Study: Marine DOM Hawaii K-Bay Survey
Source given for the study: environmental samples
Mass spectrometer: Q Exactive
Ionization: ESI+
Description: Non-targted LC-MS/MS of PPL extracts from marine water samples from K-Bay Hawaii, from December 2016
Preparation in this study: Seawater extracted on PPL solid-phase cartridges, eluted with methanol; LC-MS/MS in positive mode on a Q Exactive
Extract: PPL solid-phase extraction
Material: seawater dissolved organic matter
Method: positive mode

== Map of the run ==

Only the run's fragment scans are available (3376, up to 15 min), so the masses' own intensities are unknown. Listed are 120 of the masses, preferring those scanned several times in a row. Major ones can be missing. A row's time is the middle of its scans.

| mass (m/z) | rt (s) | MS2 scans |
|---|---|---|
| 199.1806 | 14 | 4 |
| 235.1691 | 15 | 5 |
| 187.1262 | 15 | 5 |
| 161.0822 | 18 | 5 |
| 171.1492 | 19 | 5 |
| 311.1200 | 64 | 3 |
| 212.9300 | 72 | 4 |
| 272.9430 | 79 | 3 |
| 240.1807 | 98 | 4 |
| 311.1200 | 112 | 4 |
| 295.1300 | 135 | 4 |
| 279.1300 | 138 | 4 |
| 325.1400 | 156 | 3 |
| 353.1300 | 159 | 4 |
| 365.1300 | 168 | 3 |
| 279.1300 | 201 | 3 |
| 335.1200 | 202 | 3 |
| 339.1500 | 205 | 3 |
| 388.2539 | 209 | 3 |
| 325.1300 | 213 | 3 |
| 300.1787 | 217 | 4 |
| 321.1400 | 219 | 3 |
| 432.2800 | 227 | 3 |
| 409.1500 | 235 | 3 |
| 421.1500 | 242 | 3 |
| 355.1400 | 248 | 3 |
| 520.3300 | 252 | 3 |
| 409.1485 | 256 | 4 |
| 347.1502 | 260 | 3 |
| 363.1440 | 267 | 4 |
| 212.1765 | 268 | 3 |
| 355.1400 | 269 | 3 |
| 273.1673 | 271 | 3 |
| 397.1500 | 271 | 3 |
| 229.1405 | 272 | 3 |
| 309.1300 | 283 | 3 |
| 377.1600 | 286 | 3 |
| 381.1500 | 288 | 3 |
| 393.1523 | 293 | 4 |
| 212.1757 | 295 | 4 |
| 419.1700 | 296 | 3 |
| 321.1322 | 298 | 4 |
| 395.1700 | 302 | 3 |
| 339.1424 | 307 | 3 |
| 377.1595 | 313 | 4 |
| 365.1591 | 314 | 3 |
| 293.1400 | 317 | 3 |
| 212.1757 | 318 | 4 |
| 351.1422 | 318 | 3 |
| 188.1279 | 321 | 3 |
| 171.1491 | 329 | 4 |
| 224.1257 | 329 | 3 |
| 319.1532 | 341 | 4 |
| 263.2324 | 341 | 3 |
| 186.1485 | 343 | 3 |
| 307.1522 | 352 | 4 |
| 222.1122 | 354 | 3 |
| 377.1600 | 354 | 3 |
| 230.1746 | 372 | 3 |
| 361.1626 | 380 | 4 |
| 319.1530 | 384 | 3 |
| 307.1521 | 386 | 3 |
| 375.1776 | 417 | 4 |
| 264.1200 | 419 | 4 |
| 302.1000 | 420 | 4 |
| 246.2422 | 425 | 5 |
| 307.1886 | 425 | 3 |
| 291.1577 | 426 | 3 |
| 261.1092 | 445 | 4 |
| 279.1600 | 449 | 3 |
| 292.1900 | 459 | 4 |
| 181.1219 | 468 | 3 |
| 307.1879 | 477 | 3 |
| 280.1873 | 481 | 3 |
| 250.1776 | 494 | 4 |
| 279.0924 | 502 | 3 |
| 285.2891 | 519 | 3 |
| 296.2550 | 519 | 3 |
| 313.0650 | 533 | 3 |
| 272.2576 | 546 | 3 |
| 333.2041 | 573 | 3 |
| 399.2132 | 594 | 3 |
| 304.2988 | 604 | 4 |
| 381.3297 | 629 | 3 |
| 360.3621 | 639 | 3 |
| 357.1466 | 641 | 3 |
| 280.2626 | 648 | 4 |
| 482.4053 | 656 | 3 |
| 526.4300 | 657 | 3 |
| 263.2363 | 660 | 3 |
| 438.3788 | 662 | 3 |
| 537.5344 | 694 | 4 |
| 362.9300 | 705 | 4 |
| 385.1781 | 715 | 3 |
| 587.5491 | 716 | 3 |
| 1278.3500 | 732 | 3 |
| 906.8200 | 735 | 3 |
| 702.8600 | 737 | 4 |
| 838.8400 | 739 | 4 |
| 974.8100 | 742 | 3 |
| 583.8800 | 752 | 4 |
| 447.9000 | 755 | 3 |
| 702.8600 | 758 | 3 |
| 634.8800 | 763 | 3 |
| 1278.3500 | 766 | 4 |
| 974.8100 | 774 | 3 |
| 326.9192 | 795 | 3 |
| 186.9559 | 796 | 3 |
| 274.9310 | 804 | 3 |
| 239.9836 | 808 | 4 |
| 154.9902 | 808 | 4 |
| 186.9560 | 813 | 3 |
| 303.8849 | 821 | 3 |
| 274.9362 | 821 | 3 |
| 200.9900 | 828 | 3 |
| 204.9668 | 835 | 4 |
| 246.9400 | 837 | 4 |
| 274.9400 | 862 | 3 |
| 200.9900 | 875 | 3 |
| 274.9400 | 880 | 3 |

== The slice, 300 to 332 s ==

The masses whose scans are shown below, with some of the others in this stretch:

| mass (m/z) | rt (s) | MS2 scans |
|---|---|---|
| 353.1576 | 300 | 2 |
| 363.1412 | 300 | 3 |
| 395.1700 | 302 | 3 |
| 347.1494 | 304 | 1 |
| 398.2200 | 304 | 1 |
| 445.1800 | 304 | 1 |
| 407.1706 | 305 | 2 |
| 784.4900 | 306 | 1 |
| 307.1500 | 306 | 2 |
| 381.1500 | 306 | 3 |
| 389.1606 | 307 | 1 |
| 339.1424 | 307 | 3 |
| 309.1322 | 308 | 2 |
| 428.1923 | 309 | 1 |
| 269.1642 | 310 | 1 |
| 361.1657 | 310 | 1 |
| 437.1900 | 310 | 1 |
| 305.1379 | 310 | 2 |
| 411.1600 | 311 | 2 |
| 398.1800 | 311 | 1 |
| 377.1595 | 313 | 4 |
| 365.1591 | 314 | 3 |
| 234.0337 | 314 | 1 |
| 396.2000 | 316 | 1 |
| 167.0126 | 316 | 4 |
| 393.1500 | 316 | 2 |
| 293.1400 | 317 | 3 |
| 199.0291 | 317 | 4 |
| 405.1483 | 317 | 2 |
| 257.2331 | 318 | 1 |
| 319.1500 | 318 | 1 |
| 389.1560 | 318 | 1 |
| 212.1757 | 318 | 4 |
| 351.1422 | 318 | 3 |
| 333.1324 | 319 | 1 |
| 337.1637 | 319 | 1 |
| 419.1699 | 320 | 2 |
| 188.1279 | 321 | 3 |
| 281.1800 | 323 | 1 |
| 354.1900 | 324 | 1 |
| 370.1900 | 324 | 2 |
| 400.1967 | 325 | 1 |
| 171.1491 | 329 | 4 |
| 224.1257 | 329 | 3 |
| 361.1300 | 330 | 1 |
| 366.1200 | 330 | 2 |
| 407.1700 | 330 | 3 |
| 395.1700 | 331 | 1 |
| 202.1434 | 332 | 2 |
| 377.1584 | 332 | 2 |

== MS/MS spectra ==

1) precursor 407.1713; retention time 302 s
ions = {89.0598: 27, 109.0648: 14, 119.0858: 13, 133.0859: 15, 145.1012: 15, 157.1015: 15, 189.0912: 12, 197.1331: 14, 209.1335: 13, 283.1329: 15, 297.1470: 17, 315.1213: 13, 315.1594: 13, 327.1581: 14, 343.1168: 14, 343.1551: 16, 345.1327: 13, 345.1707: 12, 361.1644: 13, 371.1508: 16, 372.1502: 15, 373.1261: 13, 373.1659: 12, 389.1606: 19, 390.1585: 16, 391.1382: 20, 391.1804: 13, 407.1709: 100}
Ion formula probably C21H27O8+. A better scan would help confirm this.
Peak formulas, by exact mass: 89.0598 C4H9O2+; 109.0648 C7H9O+; 119.0858 C9H11+; 133.0859 C6H13O3+; 145.1012 C11H13+; 157.1015 C12H13+; 189.0912 C12H13O2+; 197.1331 C15H17+; 209.1335 C16H17+ (C5H10O8 lost); 283.1329 C18H19O3+ (C3H8O5 lost); 315.1594 C19H23O4+ (C2H4O4 lost); 327.1581 C20H23O4+ (CH4O4 lost); 343.1168 C19H19O6+; 343.1551 C20H23O5+ (CH2O2 + H2O lost); 345.1327 C19H21O6+ (C2H6O2 lost); 345.1707 C20H25O5+ (CH2O3 lost); 361.1644 C20H25O6+ (CH2O2 lost); 389.1606 C21H25O7+ (H2O lost); 391.1382 C20H23O8+ (CH4 lost); 407.1709 C21H27O8+ (precursor)

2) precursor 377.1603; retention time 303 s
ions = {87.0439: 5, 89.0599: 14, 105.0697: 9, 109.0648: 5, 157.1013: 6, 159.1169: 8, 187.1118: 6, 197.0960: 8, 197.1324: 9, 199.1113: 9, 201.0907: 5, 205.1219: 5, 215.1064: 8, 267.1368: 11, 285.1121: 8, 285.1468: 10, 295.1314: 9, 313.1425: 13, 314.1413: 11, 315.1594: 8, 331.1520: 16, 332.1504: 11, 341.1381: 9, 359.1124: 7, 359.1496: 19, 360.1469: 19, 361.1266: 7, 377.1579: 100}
Ion C20H25O7+, likely [M+H]+ of C20H24O7; structure open. A better scan would help confirm this.
Peak formulas, by exact mass: 87.0439 C4H7O2+; 89.0599 C4H9O2+; 105.0697 C8H9+; 109.0648 C7H9O+; 157.1013 C12H13+; 159.1169 C12H15+; 187.1118 C13H15O+ (C7H10O6 lost); 197.0960 C14H13O+ (C6H12O6 lost); 197.1324 C15H17+ (C5H8O7 lost); 199.1113 C14H15O+ (C6H10O6 lost); 201.0907 C13H13O2+ (C7H12O5 lost); 205.1219 C13H17O2+ (C7H8O5 lost); 215.1064 C14H15O2+ (C6H10O5 lost); 267.1368 C18H19O2+ (C2H6O5 lost); 285.1121 C17H17O4+ (C3H8O3 lost); 313.1425 C19H21O4+ (CH2O2 + H2O lost); 315.1594 C19H23O4+ (CH2O3 lost); 341.1381 C20H21O5+ (2 H2O lost); 359.1496 C20H23O6+ (H2O lost); 377.1579 C20H25O7+ (precursor)

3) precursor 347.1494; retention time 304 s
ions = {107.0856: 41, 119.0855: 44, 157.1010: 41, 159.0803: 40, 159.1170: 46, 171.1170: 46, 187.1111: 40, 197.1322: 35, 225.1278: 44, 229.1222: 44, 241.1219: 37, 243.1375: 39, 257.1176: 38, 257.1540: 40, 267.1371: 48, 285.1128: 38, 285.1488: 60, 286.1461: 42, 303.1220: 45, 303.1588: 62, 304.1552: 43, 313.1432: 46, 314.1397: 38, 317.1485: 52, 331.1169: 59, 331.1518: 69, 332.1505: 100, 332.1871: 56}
Likely calcium adduct ion: CaC16H28O4Na+.

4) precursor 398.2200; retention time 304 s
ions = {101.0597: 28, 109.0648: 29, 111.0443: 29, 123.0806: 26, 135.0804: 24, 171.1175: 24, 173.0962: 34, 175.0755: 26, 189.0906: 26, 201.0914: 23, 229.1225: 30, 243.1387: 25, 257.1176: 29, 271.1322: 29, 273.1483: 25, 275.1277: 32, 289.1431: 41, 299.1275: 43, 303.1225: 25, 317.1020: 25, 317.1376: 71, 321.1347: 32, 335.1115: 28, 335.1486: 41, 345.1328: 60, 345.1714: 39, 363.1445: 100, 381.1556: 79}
Small ions: 171.1175 C13H15+, 135.0804 C9H11O+, 123.0806 C8H11O+, 111.0443 C6H7O2+, 109.0648 C7H9O+, 101.0597 C5H9O2+.

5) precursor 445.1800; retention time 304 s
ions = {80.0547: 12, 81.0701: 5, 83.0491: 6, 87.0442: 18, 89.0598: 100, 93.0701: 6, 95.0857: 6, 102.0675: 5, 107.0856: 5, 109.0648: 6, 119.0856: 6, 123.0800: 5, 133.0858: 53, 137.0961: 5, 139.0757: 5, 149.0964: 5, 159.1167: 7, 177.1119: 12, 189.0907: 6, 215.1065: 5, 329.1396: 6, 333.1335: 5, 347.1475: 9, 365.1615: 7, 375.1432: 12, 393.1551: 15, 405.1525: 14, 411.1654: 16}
Small ions: 159.1167 C12H15+, 149.0964 C10H13O+, 139.0757 C8H11O2+, 137.0961 C9H13O+, 133.0858 C6H13O3+, 119.0856 C9H11+, 109.0648 C7H9O+, 107.0856 C8H11+, 95.0857 C7H11+, 93.0701 C7H9+, 89.0598 C4H9O2+, 87.0442 C4H7O2+, 83.0491 C5H7O+, 81.0701 C6H9+. Commonly read as 133.0858 (polyethylene glycol unit), 89.0598 (polyethylene glycol unit), though other structures fit.

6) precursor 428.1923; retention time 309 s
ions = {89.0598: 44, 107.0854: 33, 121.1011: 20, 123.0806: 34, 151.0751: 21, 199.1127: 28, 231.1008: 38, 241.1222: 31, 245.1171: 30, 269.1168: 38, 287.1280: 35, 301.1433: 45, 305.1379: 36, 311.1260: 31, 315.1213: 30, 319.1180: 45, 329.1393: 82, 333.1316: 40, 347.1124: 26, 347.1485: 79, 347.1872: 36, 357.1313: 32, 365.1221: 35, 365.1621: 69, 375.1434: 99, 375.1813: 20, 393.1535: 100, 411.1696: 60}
Ion C20H30NO9+, likely [M+NH4]+ of C20H26O9; structure open.
Peak formulas, by exact mass: 89.0598 C4H9O2+; 107.0854 C8H11+; 121.1011 C9H13+; 123.0806 C8H11O+; 151.0751 C9H11O2+; 199.1127 C14H15O+; 231.1008 C14H15O3+ (C6H15NO6 lost); 245.1171 C15H17O3+ (C5H13NO6 lost); 269.1168 C17H17O3+; 287.1280 C17H19O4+; 301.1433 C18H21O4+; 305.1379 C17H21O5+ (C3H9NO4 lost); 319.1180 C17H19O6+; 329.1393 C19H21O5+; 347.1124 C18H19O7+; 347.1485 C19H23O6+; 365.1221 C18H21O8+; 375.1434 C20H23O7+ (2 H2O + NH3 lost); 393.1535 C20H25O8+ (H2O + NH3 lost)

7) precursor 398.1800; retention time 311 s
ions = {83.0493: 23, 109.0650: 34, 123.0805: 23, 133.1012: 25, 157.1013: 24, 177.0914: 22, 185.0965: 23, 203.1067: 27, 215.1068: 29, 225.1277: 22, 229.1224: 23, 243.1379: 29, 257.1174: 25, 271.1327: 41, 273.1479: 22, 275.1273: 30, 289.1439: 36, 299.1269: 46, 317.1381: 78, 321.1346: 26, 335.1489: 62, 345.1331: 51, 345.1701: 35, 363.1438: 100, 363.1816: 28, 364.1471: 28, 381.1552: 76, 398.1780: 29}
Ion C19H28NO8+, likely [M+NH4]+ of C19H24O8; structure open.
Peak formulas, by exact mass: 83.0493 C5H7O+; 109.0650 C7H9O+; 123.0805 C8H11O+; 133.1012 C10H13+; 157.1013 C12H13+; 177.0914 C11H13O2+; 185.0965 C13H13O+; 203.1067 C13H15O2+ (C6H13NO6 lost); 215.1068 C14H15O2+ (C5H13NO6 lost); 225.1277 C16H17O+; 229.1224 C15H17O2+ (C4H11NO6 lost); 243.1379 C16H19O2+ (C3H9NO6 lost); 257.1174 C16H17O3+; 271.1327 C17H19O3+; 273.1479 C17H21O3+ (C2H7NO5 lost); 275.1273 C16H19O4+ (C3H9NO4 lost); 289.1439 C17H21O4+ (C2H7NO4 lost); 299.1269 C18H19O4+; 317.1381 C18H21O5+; 321.1346 C17H21O6+ (C2H7NO2 lost); 335.1489 C18H23O6+ (CH5NO2 lost); 345.1331 C19H21O6+ (2 H2O + NH3 lost); 363.1438 C19H23O7+ (H2O + NH3 lost); 381.1552 C19H25O8+ (NH3 lost); 398.1780 C19H28NO8+ (precursor)

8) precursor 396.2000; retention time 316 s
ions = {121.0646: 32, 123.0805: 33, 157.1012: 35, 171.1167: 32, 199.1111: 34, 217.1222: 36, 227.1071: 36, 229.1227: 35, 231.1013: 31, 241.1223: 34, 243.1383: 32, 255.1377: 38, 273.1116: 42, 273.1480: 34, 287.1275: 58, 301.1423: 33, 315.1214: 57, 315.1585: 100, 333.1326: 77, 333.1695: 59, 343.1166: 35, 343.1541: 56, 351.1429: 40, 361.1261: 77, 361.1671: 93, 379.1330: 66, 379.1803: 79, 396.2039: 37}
Ion C20H30NO7+, likely [M+NH4]+ of C20H26O7; structure open.
Peak formulas, by exact mass: 121.0646 C8H9O+; 123.0805 C8H11O+; 157.1012 C12H13+; 171.1167 C13H15+; 199.1111 C14H15O+ (C6H15NO6 lost); 217.1222 C14H17O2+ (C6H13NO5 lost); 229.1227 C15H17O2+ (C5H13NO5 lost); 231.1013 C14H15O3+ (C6H15NO4 lost); 243.1383 C16H19O2+ (C4H11NO5 lost); 255.1377 C17H19O2+; 273.1480 C17H21O3+ (C3H9NO4 lost); 287.1275 C17H19O4+; 301.1423 C18H21O4+; 315.1214 C18H19O5+; 315.1585 C19H23O4+; 333.1326 C18H21O6+; 333.1695 C19H25O5+ (CH5NO2 lost); 343.1541 C20H23O5+ (2 H2O + NH3 lost); 351.1429 C18H23O7+ (C2H7N lost); 396.2039 C20H30NO7+ (precursor)

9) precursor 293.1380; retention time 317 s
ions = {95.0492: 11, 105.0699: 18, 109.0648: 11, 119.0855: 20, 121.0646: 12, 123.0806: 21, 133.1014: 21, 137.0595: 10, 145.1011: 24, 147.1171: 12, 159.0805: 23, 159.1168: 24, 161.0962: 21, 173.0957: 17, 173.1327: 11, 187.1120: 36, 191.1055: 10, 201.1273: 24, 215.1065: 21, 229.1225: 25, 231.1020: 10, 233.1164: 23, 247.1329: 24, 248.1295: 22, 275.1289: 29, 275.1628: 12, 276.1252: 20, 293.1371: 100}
The ion is C16H21O5+.
Peak formulas, by exact mass: 95.0492 C6H7O+ (C10H14O4 lost); 105.0699 C8H9+ (C8H12O5 lost); 109.0648 C7H9O+ (C9H12O4 lost); 119.0855 C9H11+ (C7H10O5 lost); 121.0646 C8H9O+ (C8H12O4 lost); 123.0806 C8H11O+ (C8H10O4 lost); 133.1014 C10H13+ (C6H8O5 lost); 137.0595 C8H9O2+ (C8H12O3 lost); 145.1011 C11H13+ (C5H8O5 lost); 147.1171 C11H15+ (C5H6O5 lost); 159.0805 C11H11O+ (C5H10O4 lost); 159.1168 C12H15+ (C4H6O5 lost); 161.0962 C11H13O+ (C5H8O4 lost); 173.0957 C12H13O+ (C4H8O4 lost); 173.1327 C13H17+ (C3H4O5 lost); 187.1120 C13H15O+ (C3H6O4 lost); 201.1273 C14H17O+ (C2H4O4 lost); 215.1065 C14H15O2+ (C2H6O3 lost); 229.1225 C15H17O2+ (CH2O2 + H2O lost); 231.1020 C14H15O3+ (C2H6O2 lost); 233.1164 C14H17O3+ (C2H4O2 lost); 247.1329 C15H19O3+ (CH2O2 lost); 275.1289 C16H19O4+ (H2O lost); 293.1371 C16H21O5+ (precursor)

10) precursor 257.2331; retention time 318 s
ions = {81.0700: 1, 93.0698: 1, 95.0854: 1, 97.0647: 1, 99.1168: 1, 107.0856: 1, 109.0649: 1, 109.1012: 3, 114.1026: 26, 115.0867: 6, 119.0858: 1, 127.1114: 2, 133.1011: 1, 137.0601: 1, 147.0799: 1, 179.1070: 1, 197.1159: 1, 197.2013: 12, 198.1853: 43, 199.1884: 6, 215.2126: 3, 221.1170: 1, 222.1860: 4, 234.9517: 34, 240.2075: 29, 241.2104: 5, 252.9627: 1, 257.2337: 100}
Ion C13H29N4O+, likely [M+H]+ of C13H28N4O; structure open.
Structure candidates for C13H28N4O [M+H]+, most likely first: CCCCCCCC(=O)NCCCCNC(=N)N (in silico) (0.19); something else (0.81)
Peak formulas, by exact mass: 109.1012 C8H13+ (C5H16N4O lost); 114.1026 C5H12N3+ (C8H17NO lost); 115.0867 C5H11N2O+ (C8H18N2 lost); 127.1114 C8H15O+ (C5H14N4 lost); 197.2013 C12H25N2+ (CH4N2O lost); 198.1853 C12H24NO+ (CH5N3 lost); 215.2126 C12H27N2O+ (CH2N2 lost); 240.2075 C13H26N3O+ (NH3 lost); 257.2337 C13H29N4O+ (precursor)

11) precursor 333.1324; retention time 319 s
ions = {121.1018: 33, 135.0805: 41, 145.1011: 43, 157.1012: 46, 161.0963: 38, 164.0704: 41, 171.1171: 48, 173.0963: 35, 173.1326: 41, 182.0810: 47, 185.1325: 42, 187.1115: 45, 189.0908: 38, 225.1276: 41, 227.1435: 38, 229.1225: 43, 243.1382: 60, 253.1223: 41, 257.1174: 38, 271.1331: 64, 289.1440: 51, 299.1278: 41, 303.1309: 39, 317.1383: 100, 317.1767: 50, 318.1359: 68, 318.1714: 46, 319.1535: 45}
Ion formula probably C18H21O6+.
Peak formulas, by exact mass: 121.1018 C9H13+; 135.0805 C9H11O+ (C9H10O5 lost); 145.1011 C11H13+ (C7H8O6 lost); 157.1012 C12H13+ (C6H8O6 lost); 161.0963 C11H13O+ (C7H8O5 lost); 171.1171 C13H15+ (C5H6O6 lost); 173.0963 C12H13O+ (C6H8O5 lost); 173.1326 C13H17+ (C5H4O6 lost); 185.1325 C14H17+ (C4H4O6 lost); 187.1115 C13H15O+ (C5H6O5 lost); 189.0908 C12H13O2+ (C6H8O4 lost); 225.1276 C16H17O+ (C2H4O5 lost); 227.1435 C16H19O+ (C2H2O5 lost); 229.1225 C15H17O2+ (C3H4O4 lost); 243.1382 C16H19O2+ (C2H2O4 lost); 253.1223 C17H17O2+ (CH4O4 lost); 257.1174 C16H17O3+ (C2H4O3 lost); 271.1331 C17H19O3+ (CH2O3 lost); 289.1440 C17H21O4+ (CO2 lost)

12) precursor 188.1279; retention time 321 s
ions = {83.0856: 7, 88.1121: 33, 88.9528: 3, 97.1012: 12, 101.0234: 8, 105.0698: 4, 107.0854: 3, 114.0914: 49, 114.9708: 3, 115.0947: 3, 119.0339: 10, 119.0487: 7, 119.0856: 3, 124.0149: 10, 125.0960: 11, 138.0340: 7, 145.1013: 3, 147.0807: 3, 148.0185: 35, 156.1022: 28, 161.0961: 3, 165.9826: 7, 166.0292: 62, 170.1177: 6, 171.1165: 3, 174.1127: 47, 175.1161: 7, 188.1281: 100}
Ion C9H18NO3+, likely [M+H]+ of C9H17NO3; structure open.
Peak formulas, by exact mass: 83.0856 C6H11+ (C3H7NO3 lost); 88.1121 C5H14N+ (C4H4O3 lost); 97.1012 C7H13+ (C2H5NO3 lost); 101.0234 C4H5O3+ (C5H13N lost); 105.0698 C8H9+; 107.0854 C8H11+; 114.0914 C6H12NO+ (C3H6O2 lost); 125.0960 C8H13O+ (CH5NO2 lost); 156.1022 C8H14NO2+ (CH4O lost); 170.1177 C9H16NO2+ (H2O lost); 174.1127 C8H16NO3+ (CH2 lost); 188.1281 C9H18NO3+ (precursor)

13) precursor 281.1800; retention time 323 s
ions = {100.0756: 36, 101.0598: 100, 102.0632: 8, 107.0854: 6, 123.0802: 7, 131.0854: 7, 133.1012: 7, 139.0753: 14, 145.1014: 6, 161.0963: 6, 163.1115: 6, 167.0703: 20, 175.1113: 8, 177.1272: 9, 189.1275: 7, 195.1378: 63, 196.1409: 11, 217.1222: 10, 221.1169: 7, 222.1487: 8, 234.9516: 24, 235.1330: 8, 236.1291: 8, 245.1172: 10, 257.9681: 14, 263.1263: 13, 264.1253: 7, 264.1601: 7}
Small ions: 145.1014 C11H13+, 100.0756 C5H10NO+.

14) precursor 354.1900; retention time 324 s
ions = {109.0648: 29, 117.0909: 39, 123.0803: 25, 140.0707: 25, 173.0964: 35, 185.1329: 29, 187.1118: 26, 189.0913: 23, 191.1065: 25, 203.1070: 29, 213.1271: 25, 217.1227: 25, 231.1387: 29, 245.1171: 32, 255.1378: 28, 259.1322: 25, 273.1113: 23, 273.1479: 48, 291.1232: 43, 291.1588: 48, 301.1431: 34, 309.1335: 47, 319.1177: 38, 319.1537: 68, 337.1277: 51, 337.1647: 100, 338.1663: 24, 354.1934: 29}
The ion is C18H28NO6+.
Peak formulas, by exact mass: 109.0648 C7H9O+; 117.0909 C6H13O2+; 123.0803 C8H11O+; 173.0964 C12H13O+ (C6H15NO5 lost); 185.1329 C14H17+ (C4H11NO6 lost); 187.1118 C13H15O+ (C5H13NO5 lost); 189.0913 C12H13O2+ (C6H15NO4 lost); 191.1065 C12H15O2+ (C6H13NO4 lost); 203.1070 C13H15O2+ (C5H13NO4 lost); 213.1271 C15H17O+; 217.1227 C14H17O2+ (C4H11NO4 lost); 231.1387 C15H19O2+ (C3H9NO4 lost); 245.1171 C15H17O3+; 255.1378 C17H19O2+; 259.1322 C16H19O3+; 273.1113 C16H17O4+; 273.1479 C17H21O3+; 291.1232 C16H19O5+; 291.1588 C17H23O4+ (CH5NO2 lost); 301.1431 C18H21O4+ (2 H2O + NH3 lost); 309.1335 C16H21O6+ (C2H7N lost); 319.1537 C18H23O5+ (H2O + NH3 lost); 337.1647 C18H25O6+ (NH3 lost); 354.1934 C18H28NO6+ (precursor)

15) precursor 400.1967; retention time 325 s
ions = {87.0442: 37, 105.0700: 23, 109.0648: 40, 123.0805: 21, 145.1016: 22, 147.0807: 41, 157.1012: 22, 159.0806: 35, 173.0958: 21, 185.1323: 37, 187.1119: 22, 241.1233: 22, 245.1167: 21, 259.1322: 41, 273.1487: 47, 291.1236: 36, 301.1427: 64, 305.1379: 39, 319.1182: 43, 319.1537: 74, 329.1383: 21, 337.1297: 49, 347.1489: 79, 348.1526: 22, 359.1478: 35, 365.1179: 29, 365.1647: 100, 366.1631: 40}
Ion formula probably C19H30NO8+.
Peak formulas, by exact mass: 87.0442 C4H7O2+; 105.0700 C8H9+; 109.0648 C7H9O+; 123.0805 C8H11O+; 145.1016 C11H13+; 147.0807 C10H11O+; 157.1012 C12H13+; 159.0806 C11H11O+; 173.0958 C12H13O+; 185.1323 C14H17+; 187.1119 C13H15O+; 241.1233 C16H17O2+; 259.1322 C16H19O3+; 273.1487 C17H21O3+; 291.1236 C16H19O5+; 301.1427 C18H21O4+; 305.1379 C17H21O5+; 319.1182 C17H19O6+; 319.1537 C18H23O5+; 329.1383 C19H21O5+; 337.1297 C17H21O7+; 347.1489 C19H23O6+ (2 H2O + NH3 lost)

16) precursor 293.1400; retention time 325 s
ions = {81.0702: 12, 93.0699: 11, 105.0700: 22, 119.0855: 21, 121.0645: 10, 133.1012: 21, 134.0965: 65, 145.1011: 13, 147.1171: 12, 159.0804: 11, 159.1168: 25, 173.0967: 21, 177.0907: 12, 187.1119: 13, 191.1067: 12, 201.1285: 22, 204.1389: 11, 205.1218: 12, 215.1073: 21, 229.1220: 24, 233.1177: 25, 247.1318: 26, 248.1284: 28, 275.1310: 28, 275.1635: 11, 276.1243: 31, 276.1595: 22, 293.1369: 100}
Precursor loses H2O to 275.1310. Small ions: 159.1168 C12H15+, 147.1171 C11H15+, 145.1011 C11H13+, 134.0965 C9H12N+, 133.1012 C10H13+, 119.0855 C9H11+, 105.0700 C8H9+, 93.0699 C7H9+, 81.0702 C6H9+.

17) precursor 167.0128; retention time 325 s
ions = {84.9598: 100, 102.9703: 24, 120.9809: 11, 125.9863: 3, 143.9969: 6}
Reads as inorganic or metal-containing ion.

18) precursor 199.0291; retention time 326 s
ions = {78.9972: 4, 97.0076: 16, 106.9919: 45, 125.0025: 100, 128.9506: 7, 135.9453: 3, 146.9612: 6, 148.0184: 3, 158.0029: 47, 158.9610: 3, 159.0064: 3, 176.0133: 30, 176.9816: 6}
Reads as inorganic or metal-containing ion. A better scan would help confirm this.

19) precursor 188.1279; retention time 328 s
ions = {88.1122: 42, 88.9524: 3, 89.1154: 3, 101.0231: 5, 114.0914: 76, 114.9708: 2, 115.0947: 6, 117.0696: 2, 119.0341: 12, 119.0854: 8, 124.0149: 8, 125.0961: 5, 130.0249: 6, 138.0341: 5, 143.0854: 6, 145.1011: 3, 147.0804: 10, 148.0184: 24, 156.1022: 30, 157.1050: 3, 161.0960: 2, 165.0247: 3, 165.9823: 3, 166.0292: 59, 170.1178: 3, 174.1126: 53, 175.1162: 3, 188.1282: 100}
Ion C9H18NO3+, likely [M+H]+ of C9H17NO3; structure open.
Peak formulas, by exact mass: 88.1122 C5H14N+ (C4H4O3 lost); 101.0231 C4H5O3+ (C5H13N lost); 114.0914 C6H12NO+ (C3H6O2 lost); 125.0961 C8H13O+ (CH5NO2 lost); 156.1022 C8H14NO2+ (CH4O lost); 170.1178 C9H16NO2+ (H2O lost); 174.1126 C8H16NO3+ (CH2 lost); 188.1282 C9H18NO3+ (precursor)

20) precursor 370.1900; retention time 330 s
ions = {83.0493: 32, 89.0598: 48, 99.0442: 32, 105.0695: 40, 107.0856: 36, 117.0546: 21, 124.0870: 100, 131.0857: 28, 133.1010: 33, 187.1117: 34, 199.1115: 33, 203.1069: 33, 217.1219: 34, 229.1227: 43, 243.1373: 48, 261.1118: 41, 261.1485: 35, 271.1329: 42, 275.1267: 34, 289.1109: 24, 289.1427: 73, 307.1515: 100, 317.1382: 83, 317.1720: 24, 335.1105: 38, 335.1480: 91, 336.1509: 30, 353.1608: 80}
Small ions: 133.1010 C10H13+, 131.0857 C10H11+, 124.0870 C6H10N3+, 117.0546 C5H9O3+, 107.0856 C8H11+, 105.0695 C8H9+, 99.0442 C5H7O2+, 89.0598 C4H9O2+, 83.0493 C5H7O+. Commonly read as 89.0598 (polyethylene glycol unit), though other structures fit.

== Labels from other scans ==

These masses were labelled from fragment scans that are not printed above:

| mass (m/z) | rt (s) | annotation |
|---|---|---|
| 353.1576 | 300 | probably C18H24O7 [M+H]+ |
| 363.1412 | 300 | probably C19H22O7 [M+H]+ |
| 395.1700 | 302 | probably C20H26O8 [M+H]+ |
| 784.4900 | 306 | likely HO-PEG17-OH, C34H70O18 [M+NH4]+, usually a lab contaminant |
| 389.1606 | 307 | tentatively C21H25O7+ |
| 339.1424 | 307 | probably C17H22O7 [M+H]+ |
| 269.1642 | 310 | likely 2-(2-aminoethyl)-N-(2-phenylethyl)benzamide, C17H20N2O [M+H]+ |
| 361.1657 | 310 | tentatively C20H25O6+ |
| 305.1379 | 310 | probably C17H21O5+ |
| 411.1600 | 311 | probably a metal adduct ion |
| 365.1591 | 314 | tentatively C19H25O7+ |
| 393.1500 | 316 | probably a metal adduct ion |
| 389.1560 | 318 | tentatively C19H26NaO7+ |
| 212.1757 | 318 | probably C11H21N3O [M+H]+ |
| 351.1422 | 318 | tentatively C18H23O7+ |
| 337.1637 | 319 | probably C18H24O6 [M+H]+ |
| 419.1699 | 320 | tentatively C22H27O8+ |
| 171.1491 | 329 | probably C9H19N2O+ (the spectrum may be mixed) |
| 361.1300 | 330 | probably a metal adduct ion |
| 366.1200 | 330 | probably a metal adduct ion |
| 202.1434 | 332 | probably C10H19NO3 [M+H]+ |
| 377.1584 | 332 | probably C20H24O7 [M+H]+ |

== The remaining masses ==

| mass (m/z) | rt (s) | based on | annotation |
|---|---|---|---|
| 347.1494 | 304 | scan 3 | probably a calcium adduct ion |
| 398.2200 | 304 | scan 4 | unlabelled |
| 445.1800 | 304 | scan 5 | unlabelled |
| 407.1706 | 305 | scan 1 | tentatively C21H27O8+ |
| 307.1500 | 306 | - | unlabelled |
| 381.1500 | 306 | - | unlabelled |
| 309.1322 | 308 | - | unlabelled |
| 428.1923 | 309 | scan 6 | probably C20H26O9 [M+NH4]+ |
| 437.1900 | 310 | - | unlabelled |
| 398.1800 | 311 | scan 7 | probably C19H24O8 [M+NH4]+ |
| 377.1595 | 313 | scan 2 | probably C20H24O7 [M+H]+ |
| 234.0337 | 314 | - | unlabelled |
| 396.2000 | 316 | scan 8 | probably C20H26O7 [M+NH4]+ |
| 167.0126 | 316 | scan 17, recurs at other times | probably an inorganic or metal-containing ion (perhaps background, or a peak's tail) |
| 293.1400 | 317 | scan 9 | C16H21O5+ |
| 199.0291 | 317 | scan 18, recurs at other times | probably an inorganic or metal-containing ion (perhaps background, or a peak's tail) |
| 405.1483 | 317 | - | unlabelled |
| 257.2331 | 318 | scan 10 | probably C13H28N4O [M+H]+ |
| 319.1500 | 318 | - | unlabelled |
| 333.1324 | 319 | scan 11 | tentatively C18H21O6+ |
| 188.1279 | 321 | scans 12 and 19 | probably C9H17NO3 [M+H]+ |
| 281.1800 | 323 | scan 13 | unlabelled |
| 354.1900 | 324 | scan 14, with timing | probably [M+NH4]+ of the molecule that gives 337.1637 (C18H24O6) |
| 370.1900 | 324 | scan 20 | unlabelled |
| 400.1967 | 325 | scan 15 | tentatively C19H30NO8+ |
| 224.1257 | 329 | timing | probably [M+Na]+ of the molecule that gives 202.1434 (C10H19NO3) |
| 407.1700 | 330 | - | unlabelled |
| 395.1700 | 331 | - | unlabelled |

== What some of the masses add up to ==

- At 319 s, 2 masses probably come from one molecule, C18H24O6: 337.1637 [M+H]+ and 354.1900 [M+NH4]+.
- At 332 s, 2 masses probably come from one molecule, C10H19NO3: 202.1434 [M+H]+ and 224.1257 [M+Na]+.